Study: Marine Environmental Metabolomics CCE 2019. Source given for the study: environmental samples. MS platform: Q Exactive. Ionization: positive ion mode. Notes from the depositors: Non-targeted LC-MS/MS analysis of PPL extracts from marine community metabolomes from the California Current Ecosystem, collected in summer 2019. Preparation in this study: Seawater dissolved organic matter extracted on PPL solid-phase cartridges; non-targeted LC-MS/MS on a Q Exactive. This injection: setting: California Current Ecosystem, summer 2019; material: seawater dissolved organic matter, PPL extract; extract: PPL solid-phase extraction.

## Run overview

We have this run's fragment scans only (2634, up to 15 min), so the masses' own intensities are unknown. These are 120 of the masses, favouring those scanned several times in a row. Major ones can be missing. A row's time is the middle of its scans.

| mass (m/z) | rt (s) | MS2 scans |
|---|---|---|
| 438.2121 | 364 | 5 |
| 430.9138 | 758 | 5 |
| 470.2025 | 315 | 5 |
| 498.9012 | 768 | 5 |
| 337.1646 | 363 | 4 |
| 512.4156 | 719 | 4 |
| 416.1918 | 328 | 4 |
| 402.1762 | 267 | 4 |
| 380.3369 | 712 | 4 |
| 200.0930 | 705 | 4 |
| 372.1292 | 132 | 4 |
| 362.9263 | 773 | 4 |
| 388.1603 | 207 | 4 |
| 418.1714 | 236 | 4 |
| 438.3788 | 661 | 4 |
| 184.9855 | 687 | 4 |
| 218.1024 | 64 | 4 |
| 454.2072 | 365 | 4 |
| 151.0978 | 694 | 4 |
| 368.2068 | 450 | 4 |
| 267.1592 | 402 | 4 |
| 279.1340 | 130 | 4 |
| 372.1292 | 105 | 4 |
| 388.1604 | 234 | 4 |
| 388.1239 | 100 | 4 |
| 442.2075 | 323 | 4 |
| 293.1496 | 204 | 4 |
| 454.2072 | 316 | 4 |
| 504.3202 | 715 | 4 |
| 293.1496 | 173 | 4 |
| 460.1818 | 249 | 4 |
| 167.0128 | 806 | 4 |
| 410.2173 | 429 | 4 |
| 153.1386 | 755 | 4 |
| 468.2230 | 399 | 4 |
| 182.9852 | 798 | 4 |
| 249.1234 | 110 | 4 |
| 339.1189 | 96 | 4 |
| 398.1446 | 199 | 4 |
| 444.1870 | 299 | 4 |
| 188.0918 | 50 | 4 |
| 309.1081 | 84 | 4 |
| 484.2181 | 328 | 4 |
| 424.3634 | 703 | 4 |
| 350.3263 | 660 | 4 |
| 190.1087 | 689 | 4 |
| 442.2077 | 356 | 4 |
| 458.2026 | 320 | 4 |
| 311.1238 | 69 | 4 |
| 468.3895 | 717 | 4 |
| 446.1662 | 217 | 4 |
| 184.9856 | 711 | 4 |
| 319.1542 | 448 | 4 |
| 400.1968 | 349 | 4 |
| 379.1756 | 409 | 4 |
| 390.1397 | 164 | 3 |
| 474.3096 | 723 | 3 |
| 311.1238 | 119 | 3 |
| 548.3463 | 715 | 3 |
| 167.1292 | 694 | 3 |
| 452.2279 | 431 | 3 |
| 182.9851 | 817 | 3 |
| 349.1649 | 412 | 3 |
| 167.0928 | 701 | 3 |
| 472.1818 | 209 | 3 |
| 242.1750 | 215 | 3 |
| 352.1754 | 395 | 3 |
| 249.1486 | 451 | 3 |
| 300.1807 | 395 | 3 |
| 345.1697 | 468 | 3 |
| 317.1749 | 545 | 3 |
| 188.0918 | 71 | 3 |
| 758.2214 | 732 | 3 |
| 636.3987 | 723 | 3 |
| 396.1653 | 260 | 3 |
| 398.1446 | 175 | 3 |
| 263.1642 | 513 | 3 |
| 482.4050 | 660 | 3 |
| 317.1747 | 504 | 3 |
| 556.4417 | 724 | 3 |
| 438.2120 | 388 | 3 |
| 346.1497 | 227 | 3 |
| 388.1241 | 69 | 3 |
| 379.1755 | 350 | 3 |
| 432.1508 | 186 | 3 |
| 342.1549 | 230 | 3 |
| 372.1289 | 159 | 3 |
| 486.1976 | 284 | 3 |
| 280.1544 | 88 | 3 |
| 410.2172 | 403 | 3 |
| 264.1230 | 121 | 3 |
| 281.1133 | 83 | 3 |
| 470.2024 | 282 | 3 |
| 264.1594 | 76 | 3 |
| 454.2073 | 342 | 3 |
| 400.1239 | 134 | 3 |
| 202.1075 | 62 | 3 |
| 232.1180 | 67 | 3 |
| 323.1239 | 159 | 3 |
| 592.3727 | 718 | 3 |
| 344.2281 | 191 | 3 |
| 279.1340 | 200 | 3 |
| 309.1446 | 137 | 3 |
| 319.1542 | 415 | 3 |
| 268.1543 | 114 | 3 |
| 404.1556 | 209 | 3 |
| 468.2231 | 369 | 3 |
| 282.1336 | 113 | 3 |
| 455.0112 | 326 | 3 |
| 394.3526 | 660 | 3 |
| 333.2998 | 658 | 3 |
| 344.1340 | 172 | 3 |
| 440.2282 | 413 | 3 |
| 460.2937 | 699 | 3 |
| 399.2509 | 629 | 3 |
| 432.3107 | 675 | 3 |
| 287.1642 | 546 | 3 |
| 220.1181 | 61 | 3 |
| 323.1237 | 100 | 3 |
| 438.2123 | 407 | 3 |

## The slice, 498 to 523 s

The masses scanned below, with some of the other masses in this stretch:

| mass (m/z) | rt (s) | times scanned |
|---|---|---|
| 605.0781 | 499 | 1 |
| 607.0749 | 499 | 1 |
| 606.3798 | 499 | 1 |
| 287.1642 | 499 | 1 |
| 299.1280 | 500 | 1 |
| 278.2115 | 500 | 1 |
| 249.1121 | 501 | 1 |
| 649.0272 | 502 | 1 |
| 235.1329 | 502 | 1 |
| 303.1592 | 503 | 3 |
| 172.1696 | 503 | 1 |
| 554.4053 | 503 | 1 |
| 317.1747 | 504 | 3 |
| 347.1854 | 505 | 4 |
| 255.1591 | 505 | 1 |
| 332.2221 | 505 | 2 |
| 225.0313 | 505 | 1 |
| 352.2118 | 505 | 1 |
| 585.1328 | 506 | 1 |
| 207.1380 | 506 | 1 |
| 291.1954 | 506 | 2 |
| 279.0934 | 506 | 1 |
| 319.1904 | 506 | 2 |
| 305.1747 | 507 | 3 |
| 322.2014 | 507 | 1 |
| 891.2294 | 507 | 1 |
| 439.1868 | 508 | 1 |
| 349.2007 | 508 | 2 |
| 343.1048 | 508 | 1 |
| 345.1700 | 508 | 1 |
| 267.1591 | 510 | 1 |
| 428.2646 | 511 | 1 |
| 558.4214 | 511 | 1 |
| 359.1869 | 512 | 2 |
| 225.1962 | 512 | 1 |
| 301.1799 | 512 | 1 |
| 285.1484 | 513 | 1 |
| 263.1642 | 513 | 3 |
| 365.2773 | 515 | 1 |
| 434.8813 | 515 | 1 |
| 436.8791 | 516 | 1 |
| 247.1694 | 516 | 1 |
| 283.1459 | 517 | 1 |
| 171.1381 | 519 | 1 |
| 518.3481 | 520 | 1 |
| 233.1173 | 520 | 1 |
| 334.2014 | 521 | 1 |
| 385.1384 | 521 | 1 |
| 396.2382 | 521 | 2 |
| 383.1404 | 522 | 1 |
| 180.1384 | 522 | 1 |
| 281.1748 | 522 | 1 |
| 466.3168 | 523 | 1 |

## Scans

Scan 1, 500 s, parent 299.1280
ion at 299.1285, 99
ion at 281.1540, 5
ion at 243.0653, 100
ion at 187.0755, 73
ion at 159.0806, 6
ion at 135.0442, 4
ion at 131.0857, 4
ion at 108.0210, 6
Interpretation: C18H19O4+; most likely C18H18O4 as [M+H]+. No structure assigned. (p = 0.90).
Fragment ions: 299.1285 precursor; 243.0653 C14H11O4+ (C4H8 lost); 187.0755 C12H11O2+; 159.0806 C11H11O+; 135.0442 C8H7O2+; 131.0857 C10H11+

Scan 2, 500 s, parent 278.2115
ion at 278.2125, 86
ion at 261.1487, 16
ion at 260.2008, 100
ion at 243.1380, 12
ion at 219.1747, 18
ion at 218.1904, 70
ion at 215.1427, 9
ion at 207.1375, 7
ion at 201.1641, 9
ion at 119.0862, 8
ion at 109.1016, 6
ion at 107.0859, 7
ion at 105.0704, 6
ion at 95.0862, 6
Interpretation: Composition C17H28NO2+; not identified further.

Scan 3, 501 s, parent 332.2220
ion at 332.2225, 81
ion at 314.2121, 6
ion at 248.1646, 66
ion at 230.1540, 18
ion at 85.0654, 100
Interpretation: Composition C20H30NO3+; not identified further. (p = 1.00).
Fragment ions: 332.2225 precursor; 314.2121 C20H28NO2+ (H2O lost); 248.1646 C15H22NO2+ (C5H8O lost); 230.1540 C15H20NO+; 85.0654 C5H9O+

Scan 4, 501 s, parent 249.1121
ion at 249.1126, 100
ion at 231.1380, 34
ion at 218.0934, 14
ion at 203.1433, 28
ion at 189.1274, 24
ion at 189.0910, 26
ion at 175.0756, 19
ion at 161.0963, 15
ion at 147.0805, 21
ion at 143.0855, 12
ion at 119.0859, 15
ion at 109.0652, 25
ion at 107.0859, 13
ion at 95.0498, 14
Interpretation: Composition C14H17O4+; not identified further. (p = 0.99).
Fragment ions: 249.1126 precursor; 189.0910 C12H13O2+ (C2H4O2 lost); 175.0756 C11H11O2+ (C3H6O2 lost); 161.0963 C11H13O+ (C3H4O3 lost); 147.0805 C10H11O+; 143.0855 C11H11+; 119.0859 C9H11+; 109.0652 C7H9O+; 107.0859 C8H11+; 95.0498 C6H7O+

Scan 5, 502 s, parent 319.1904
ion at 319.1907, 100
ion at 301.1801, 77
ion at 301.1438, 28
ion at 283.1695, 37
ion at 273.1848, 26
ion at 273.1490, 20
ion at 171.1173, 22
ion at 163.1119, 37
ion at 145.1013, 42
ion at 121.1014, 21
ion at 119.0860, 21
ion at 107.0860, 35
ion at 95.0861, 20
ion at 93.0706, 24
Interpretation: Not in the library, but it fragments like parthenolide (C=C1C(=O)OC2C1CCC(C)=CCCC1(C)OC21) offset by +70.0419 = +C4H6O. Likely C19H26O4, observed as [M+H]+. The link is tentative.
Fragment ions: 319.1907 precursor; 301.1801 C19H25O3+ (H2O lost); 283.1695 C19H23O2+ (2 H2O lost); 273.1490 C17H21O3+ (C2H6O lost); 171.1173 C13H15+; 163.1119 C11H15O+; 121.1014 C9H13+; 119.0860 C9H11+; 107.0860 C8H11+; 95.0861 C7H11+; 93.0706 C7H9+

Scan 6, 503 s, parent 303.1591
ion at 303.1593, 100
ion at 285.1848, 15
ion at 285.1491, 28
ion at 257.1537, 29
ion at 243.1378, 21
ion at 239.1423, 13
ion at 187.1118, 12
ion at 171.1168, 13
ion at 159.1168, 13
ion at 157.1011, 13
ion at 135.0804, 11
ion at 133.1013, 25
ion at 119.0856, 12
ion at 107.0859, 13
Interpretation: Composition C18H23O4+; not identified further. (p = 1.00).
Fragment ions: 303.1593 precursor; 285.1491 C18H21O3+ (H2O lost); 257.1537 C17H21O2+ (CH2O2 lost); 187.1118 C13H15O+; 171.1168 C13H15+; 159.1168 C12H15+; 157.1011 C12H13+; 135.0804 C9H11O+; 119.0856 C9H11+; 107.0859 C8H11+

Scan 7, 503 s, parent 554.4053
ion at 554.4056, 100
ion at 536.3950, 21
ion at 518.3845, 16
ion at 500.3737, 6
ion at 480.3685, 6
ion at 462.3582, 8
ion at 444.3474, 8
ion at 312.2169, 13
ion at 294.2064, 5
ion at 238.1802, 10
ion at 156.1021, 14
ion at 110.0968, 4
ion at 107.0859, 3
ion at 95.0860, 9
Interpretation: C31H56NO7+; most likely C31H55NO7 as [M+H]+. No structure assigned. (p = 0.89).
Fragment ions: 554.4056 precursor; 536.3950 C31H54NO6+ (H2O lost); 518.3845 C31H52NO5+ (2 H2O lost); 500.3737 C31H50NO4+ (3 H2O lost); 480.3685 C28H50NO5+ (C3H6O2 lost); 462.3582 C28H48NO4+ (C3H8O3 lost); 444.3474 C28H46NO3+; 312.2169 C17H30NO4+; 294.2064 C17H28NO3+; 238.1802 C14H24NO2+; 156.1021 C8H14NO2+; 110.0968 C7H12N+; 107.0859 C8H11+; 95.0860 C7H11+

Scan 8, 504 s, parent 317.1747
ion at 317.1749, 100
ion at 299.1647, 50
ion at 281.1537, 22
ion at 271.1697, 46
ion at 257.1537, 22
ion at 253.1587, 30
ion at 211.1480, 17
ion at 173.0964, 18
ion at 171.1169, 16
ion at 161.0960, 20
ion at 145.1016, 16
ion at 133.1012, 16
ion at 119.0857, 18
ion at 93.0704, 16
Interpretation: Composition C19H25O4+; not identified further. (p = 1.00).
Fragment ions: 317.1749 precursor; 299.1647 C19H23O3+ (H2O lost); 281.1537 C19H21O2+ (2 H2O lost); 271.1697 C18H23O2+ (CH2O2 lost); 257.1537 C17H21O2+ (C2H4O2 lost); 253.1587 C18H21O+ (CH2O2 + H2O lost); 211.1480 C16H19+; 173.0964 C12H13O+; 171.1169 C13H15+; 161.0960 C11H13O+; 119.0857 C9H11+; 93.0704 C7H9+

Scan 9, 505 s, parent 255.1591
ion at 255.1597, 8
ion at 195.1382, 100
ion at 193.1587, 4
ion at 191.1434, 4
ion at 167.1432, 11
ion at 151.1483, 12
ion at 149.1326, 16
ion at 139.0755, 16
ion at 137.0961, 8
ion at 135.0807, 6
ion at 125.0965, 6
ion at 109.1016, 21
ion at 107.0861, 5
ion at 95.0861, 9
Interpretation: Composition C14H23O4+; not identified further. (p = 0.99).
Fragment ions: 255.1597 precursor; 195.1382 C12H19O2+ (C2H4O2 lost); 193.1587 C13H21O+ (CH2O3 lost); 191.1434 C13H19O+ (CH2O2 + H2O lost); 167.1432 C11H19O+ (C3H4O3 lost); 151.1483 C11H19+; 149.1326 C11H17+; 139.0755 C8H11O2+; 137.0961 C9H13O+; 135.0807 C9H11O+; 125.0965 C8H13O+; 109.1016 C8H13+; 107.0861 C8H11+; 95.0861 C7H11+

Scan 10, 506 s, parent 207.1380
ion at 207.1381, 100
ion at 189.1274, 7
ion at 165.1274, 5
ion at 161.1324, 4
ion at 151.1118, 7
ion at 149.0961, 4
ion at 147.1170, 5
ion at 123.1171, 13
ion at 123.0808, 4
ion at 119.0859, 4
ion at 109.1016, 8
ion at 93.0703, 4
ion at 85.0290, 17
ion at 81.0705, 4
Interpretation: Composition C13H19O2+; not identified further. (p = 0.99).
Fragment ions: 207.1381 precursor; 189.1274 C13H17O+ (H2O lost); 165.1274 C11H17O+ (C2H2O lost); 161.1324 C12H17+ (CH2O2 lost); 151.1118 C10H15O+ (C3H4O lost); 149.0961 C10H13O+ (C3H6O lost); 147.1170 C11H15+ (C2H4O2 lost); 123.1171 C9H15+ (C4H4O2 lost); 123.0808 C8H11O+ (C5H8O lost); 119.0859 C9H11+ (C4H8O2 lost); 109.1016 C8H13+ (C5H6O2 lost); 93.0703 C7H9+; 85.0290 C4H5O2+; 81.0705 C6H9+

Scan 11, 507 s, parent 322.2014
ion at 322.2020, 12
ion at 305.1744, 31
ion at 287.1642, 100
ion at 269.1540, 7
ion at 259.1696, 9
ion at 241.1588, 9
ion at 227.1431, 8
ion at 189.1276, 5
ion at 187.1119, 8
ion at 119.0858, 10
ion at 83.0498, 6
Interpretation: C18H28NO4+; most likely C18H24O4 as [M+NH4]+. No structure assigned. (p = 0.98).
Ranked candidates for C18H24O4 [M+NH4]+: CC1=CC(=O)C(C)(CCC(=O)O)C2C3CC4CC12CC4(C)O3: 14%; CC(C=CC1(O)C(C)=C(C2CC2)C(=O)CC1(C)C)=CC(=O)O: 13%; C=CCC1=C(C)C(O)(C=CC(C)=CC(=O)O)C(C)(C)CC1=O: 6%; CC12CCC34CC3(CC(=O)O)C(=O)CCC4C1(C)CCC2=O: 6%; not listed: 61%
Fragment ions: 322.2020 precursor; 287.1642 C18H23O3+ (H2O + NH3 lost); 269.1540 C18H21O2+ (2 H2O + NH3 lost); 259.1696 C17H23O2+ (CH5NO2 lost); 241.1588 C17H21O+; 227.1431 C16H19O+; 189.1276 C13H17O+; 187.1119 C13H15O+; 119.0858 C9H11+; 83.0498 C5H7O+

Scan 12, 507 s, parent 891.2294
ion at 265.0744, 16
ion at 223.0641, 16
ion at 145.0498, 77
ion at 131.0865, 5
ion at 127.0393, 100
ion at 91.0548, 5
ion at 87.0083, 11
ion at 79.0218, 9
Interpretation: Fragments with one fitting formula: 127.0393 C6H7O3+, 87.0083 C3H3O3+.

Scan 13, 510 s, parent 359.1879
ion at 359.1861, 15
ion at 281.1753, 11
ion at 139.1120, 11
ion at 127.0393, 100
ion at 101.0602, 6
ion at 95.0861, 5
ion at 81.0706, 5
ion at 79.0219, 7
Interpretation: Best ion formula, uncertain: C21H27O5+. (p = 0.78).
Fragment ions: 359.1861 precursor; 139.1120 C9H15O+; 127.0393 C6H7O3+; 101.0602 C5H9O2+; 95.0861 C7H11+; 81.0706 C6H9+

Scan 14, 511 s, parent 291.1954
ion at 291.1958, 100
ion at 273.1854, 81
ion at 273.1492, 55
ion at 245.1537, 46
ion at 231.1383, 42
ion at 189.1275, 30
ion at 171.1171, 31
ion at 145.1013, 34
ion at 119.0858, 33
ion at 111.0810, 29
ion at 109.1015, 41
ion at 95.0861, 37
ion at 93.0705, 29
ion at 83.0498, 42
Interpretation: Composition C18H27O3+; not identified further. (p = 1.00).
Fragment ions: 291.1958 precursor; 273.1854 C18H25O2+ (H2O lost); 245.1537 C16H21O2+ (C2H6O lost); 231.1383 C15H19O2+ (C3H8O lost); 189.1275 C13H17O+; 171.1171 C13H15+; 119.0858 C9H11+; 111.0810 C7H11O+; 109.1015 C8H13+; 95.0861 C7H11+; 93.0705 C7H9+; 83.0498 C5H7O+

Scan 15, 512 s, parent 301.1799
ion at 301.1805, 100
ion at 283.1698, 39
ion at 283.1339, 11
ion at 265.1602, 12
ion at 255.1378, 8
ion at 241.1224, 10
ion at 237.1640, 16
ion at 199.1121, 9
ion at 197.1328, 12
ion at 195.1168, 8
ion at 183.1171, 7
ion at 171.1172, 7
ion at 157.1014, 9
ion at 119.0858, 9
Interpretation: Composition C19H25O3+; not identified further. (p = 1.00).
Fragment ions: 301.1805 precursor; 283.1698 C19H23O2+ (H2O lost); 265.1602 C19H21O+ (2 H2O lost); 241.1224 C16H17O2+ (C3H8O lost); 237.1640 C18H21+ (CH2O2 + H2O lost); 199.1121 C14H15O+; 197.1328 C15H17+; 195.1168 C15H15+; 183.1171 C14H15+; 171.1172 C13H15+; 157.1014 C12H13+; 119.0858 C9H11+

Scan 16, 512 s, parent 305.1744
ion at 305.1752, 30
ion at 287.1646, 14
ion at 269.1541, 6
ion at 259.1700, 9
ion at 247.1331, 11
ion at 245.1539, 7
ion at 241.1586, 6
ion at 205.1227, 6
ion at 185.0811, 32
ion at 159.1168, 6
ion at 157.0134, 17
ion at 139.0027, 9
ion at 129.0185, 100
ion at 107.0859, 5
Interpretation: Composition C18H25O4+; not identified further. (p = 1.00).
Fragment ions: 305.1752 precursor; 287.1646 C18H23O3+ (H2O lost); 269.1541 C18H21O2+ (2 H2O lost); 259.1700 C17H23O2+ (CH2O2 lost); 247.1331 C15H19O3+ (C3H6O lost); 245.1539 C16H21O2+ (C2H4O2 lost); 241.1586 C17H21O+ (CH2O2 + H2O lost); 205.1227 C13H17O2+; 185.0811 C9H13O4+; 159.1168 C12H15+; 129.0185 C5H5O4+; 107.0859 C8H11+

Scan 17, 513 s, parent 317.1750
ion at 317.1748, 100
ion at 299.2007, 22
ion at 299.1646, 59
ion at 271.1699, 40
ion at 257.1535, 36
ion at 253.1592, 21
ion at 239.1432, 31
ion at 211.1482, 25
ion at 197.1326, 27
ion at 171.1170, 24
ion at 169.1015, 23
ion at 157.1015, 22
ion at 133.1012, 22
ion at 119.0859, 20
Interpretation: C19H25O4+; most likely C19H24O4 as [M+H]+. No structure assigned. (p = 0.75).
Fragment ions: 317.1748 precursor; 299.1646 C19H23O3+ (H2O lost); 271.1699 C18H23O2+ (CH2O2 lost); 257.1535 C17H21O2+ (C2H4O2 lost); 253.1592 C18H21O+ (CH2O2 + H2O lost); 239.1432 C17H19O+ (C2H6O3 lost); 211.1482 C16H19+; 197.1326 C15H17+; 171.1170 C13H15+; 169.1015 C13H13+; 157.1015 C12H13+; 119.0859 C9H11+

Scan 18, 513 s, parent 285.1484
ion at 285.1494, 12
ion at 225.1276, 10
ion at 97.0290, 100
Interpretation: Composition C18H21O3+; not identified further. (p = 0.99).
Fragment ions: 285.1494 precursor; 225.1276 C16H17O+ (C2H4O2 lost); 97.0290 C5H5O2+

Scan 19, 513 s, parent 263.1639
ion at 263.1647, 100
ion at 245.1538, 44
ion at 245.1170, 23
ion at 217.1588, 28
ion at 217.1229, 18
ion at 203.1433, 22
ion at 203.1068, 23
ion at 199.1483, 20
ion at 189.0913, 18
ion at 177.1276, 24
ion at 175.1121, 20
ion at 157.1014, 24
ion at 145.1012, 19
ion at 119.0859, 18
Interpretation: Composition C16H23O3+; not identified further. (p = 1.00).
Ranked candidates for C16H24O4 [M+H-H2O]+: CC1CCCC=CC2CC(O)CC2C(O)C=CC(=O)O1: 45%; not listed: 55%
Fragment ions: 263.1647 precursor; 245.1538 C16H21O2+ (H2O lost); 217.1588 C15H21O+ (CH2O2 lost); 217.1229 C14H17O2+ (C2H6O lost); 203.1433 C14H19O+ (C2H4O2 lost); 203.1068 C13H15O2+ (C3H8O lost); 199.1483 C15H19+ (CH2O2 + H2O lost); 189.0913 C12H13O2+ (C4H10O lost); 177.1276 C12H17O+ (C4H6O2 lost); 175.1121 C12H15O+ (C4H8O2 lost); 157.1014 C12H13+; 119.0859 C9H11+

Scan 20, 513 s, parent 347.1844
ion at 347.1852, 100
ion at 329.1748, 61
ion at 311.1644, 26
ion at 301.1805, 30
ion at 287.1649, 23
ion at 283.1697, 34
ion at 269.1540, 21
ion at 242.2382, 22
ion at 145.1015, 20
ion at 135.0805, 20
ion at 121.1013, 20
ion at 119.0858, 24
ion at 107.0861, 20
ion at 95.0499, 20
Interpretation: Composition C20H27O5+; not identified further. (p = 0.95).
Fragment ions: 347.1852 precursor; 329.1748 C20H25O4+ (H2O lost); 311.1644 C20H23O3+ (2 H2O lost); 301.1805 C19H25O3+ (CH2O2 lost); 287.1649 C18H23O3+ (C2H4O2 lost); 283.1697 C19H23O2+ (CH2O2 + H2O lost); 269.1540 C18H21O2+ (C2H6O3 lost); 135.0805 C9H11O+; 121.1013 C9H13+; 119.0858 C9H11+; 107.0861 C8H11+; 95.0499 C6H7O+

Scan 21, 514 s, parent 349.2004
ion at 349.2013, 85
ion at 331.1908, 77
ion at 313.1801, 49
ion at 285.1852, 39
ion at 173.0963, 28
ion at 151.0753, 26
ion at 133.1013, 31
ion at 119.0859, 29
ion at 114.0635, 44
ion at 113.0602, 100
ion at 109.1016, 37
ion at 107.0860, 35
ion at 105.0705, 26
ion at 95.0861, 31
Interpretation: Composition C20H29O5+; not identified further. (p = 1.00).
Fragment ions: 349.2013 precursor; 331.1908 C20H27O4+ (H2O lost); 313.1801 C20H25O3+ (2 H2O lost); 285.1852 C19H25O2+ (CH2O2 + H2O lost); 173.0963 C12H13O+; 151.0753 C9H11O2+; 119.0859 C9H11+; 113.0602 C6H9O2+; 109.1016 C8H13+; 107.0860 C8H11+; 105.0705 C8H9+; 95.0861 C7H11+

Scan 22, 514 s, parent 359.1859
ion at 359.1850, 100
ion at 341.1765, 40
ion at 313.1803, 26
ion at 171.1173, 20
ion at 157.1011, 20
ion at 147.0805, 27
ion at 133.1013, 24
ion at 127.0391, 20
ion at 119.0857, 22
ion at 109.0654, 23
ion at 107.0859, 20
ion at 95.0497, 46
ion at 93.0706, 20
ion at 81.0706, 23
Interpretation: Composition C21H27O5+; not identified further. (p = 1.00).
Fragment ions: 359.1850 precursor; 341.1765 C21H25O4+ (H2O lost); 313.1803 C20H25O3+ (CH2O2 lost); 171.1173 C13H15+; 157.1011 C12H13+; 147.0805 C10H11O+; 127.0391 C6H7O3+; 119.0857 C9H11+; 109.0654 C7H9O+; 107.0859 C8H11+; 95.0497 C6H7O+; 93.0706 C7H9+; 81.0706 C6H9+

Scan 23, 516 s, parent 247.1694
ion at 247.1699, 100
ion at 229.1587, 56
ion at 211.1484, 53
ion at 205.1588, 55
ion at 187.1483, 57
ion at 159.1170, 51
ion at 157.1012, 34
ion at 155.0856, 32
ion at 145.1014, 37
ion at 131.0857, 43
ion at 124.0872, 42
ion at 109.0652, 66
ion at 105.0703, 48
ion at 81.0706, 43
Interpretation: Composition C16H23O2+; not identified further. (p = 1.00).
Fragment ions: 247.1699 precursor; 229.1587 C16H21O+ (H2O lost); 211.1484 C16H19+ (2 H2O lost); 205.1588 C14H21O+ (C2H2O lost); 187.1483 C14H19+ (C2H4O2 lost); 159.1170 C12H15+ (C4H8O2 lost); 157.1012 C12H13+ (C4H10O2 lost); 131.0857 C10H11+; 109.0652 C7H9O+; 105.0703 C8H9+; 81.0706 C6H9+

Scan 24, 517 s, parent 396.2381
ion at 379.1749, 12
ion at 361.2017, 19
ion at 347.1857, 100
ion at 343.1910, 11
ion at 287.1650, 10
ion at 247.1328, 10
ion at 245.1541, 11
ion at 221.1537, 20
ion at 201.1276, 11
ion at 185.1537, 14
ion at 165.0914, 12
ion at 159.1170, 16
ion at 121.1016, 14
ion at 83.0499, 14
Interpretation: C21H34NO6+; most likely C21H30O6 as [M+NH4]+. No structure assigned. (p = 0.96).
Fragment ions: 361.2017 C21H29O5+ (H2O + NH3 lost); 347.1857 C20H27O5+; 343.1910 C21H27O4+ (2 H2O + NH3 lost); 287.1650 C18H23O3+; 245.1541 C16H21O2+; 221.1537 C14H21O2+; 201.1276 C14H17O+; 185.1537 C11H21O2+; 165.0914 C10H13O2+; 159.1170 C12H15+; 121.1016 C9H13+; 83.0499 C5H7O+

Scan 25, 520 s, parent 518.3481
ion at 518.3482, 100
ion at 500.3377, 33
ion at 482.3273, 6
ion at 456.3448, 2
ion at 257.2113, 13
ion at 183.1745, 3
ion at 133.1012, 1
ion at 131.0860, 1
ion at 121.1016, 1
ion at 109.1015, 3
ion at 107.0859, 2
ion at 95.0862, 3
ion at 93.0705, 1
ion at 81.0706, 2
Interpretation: Composition C30H48NO6+; not identified further. (p = 1.00).
Fragment ions: 518.3482 precursor; 500.3377 C30H46NO5+ (H2O lost); 482.3273 C30H44NO4+ (2 H2O lost); 257.2113 C15H29O3+; 183.1745 C12H23O+; 131.0860 C10H11+; 121.1016 C9H13+; 109.1015 C8H13+; 107.0859 C8H11+; 95.0862 C7H11+; 93.0705 C7H9+; 81.0706 C6H9+

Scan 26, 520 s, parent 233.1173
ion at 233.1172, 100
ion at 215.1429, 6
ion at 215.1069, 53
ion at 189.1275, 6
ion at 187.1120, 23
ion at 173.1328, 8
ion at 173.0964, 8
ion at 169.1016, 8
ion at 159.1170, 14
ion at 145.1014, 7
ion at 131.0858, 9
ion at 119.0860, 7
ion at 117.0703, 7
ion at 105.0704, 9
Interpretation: Composition C14H17O3+; not identified further. (p = 1.00).
Fragment ions: 233.1172 precursor; 215.1069 C14H15O2+ (H2O lost); 189.1275 C13H17O+ (CO2 lost); 187.1120 C13H15O+ (CH2O2 lost); 173.0964 C12H13O+ (C2H4O2 lost); 169.1016 C13H13+ (CH2O2 + H2O lost); 159.1170 C12H15+ (C2H2O3 lost); 131.0858 C10H11+; 119.0860 C9H11+; 117.0703 C9H9+; 105.0704 C8H9+

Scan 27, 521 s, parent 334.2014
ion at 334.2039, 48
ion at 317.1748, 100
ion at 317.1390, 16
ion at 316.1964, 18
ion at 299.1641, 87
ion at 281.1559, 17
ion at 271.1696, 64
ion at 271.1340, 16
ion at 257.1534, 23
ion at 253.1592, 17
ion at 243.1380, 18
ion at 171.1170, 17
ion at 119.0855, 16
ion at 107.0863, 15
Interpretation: C19H28NO4+; most likely C19H24O4 as [M+NH4]+. No structure assigned. (p = 0.96).
Fragment ions: 334.2039 precursor; 317.1748 C19H25O4+ (NH3 lost); 299.1641 C19H23O3+ (H2O + NH3 lost); 271.1696 C18H23O2+ (CH5NO2 lost); 271.1340 C17H19O3+; 253.1592 C18H21O+; 243.1380 C16H19O2+ (C3H9NO2 lost); 171.1170 C13H15+; 119.0855 C9H11+; 107.0863 C8H11+

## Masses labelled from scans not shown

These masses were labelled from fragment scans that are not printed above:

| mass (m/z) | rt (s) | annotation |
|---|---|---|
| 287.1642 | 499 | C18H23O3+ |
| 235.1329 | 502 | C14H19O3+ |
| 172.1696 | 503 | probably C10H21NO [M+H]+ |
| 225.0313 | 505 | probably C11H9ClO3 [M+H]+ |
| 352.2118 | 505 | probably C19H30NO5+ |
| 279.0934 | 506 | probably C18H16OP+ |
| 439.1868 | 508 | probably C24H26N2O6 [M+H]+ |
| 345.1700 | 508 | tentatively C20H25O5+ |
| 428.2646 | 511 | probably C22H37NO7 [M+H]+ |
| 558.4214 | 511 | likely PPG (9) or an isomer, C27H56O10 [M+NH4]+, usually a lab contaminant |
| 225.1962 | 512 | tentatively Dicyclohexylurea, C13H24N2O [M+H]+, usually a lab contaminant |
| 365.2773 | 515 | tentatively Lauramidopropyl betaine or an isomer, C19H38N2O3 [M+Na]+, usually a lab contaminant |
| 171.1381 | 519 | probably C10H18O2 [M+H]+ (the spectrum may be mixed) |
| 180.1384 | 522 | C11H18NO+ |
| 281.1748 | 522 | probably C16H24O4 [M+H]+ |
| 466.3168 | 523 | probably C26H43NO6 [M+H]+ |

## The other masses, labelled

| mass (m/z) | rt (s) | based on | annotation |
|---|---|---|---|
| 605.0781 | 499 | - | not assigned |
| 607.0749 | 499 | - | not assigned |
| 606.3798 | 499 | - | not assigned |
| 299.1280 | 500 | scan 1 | probably C18H18O4 [M+H]+ |
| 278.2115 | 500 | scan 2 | probably C17H28NO2+ |
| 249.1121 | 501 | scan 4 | C14H17O4+ |
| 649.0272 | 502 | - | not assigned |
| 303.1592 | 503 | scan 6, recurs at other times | C18H23O4+ (perhaps background, or a peak's tail) |
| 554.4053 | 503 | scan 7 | probably C31H55NO7 [M+H]+ |
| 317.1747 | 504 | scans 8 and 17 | probably C19H24O4 [M+H]+ |
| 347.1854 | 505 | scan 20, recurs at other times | C20H27O5+ (perhaps background, or a peak's tail) |
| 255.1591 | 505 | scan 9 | C14H23O4+ |
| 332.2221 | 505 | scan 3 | C20H30NO3+ |
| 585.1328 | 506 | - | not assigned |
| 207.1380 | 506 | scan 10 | C13H19O2+ |
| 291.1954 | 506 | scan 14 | C18H27O3+ |
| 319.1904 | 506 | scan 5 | probably C19H26O4 [M+H]+ |
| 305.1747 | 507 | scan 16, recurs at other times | C18H25O4+ (perhaps background, or a peak's tail) |
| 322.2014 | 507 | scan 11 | probably C18H24O4 [M+NH4]+ |
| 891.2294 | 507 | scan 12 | not assigned |
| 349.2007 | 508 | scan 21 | C20H29O5+ |
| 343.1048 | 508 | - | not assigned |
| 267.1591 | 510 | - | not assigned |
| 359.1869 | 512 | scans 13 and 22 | tentatively C21H27O5+ |
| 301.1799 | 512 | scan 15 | C19H25O3+ |
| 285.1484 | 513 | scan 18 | C18H21O3+ |
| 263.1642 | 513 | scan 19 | C16H23O3+ |
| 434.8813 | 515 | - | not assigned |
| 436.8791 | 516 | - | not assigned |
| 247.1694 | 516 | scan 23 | C16H23O2+ |
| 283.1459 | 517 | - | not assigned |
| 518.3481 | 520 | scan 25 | C30H48NO6+ |
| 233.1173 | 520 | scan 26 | C14H17O3+ |
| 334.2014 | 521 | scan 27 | probably C19H24O4 [M+NH4]+ |
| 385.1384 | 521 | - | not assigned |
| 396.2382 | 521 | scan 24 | probably C21H30O6 [M+NH4]+ |
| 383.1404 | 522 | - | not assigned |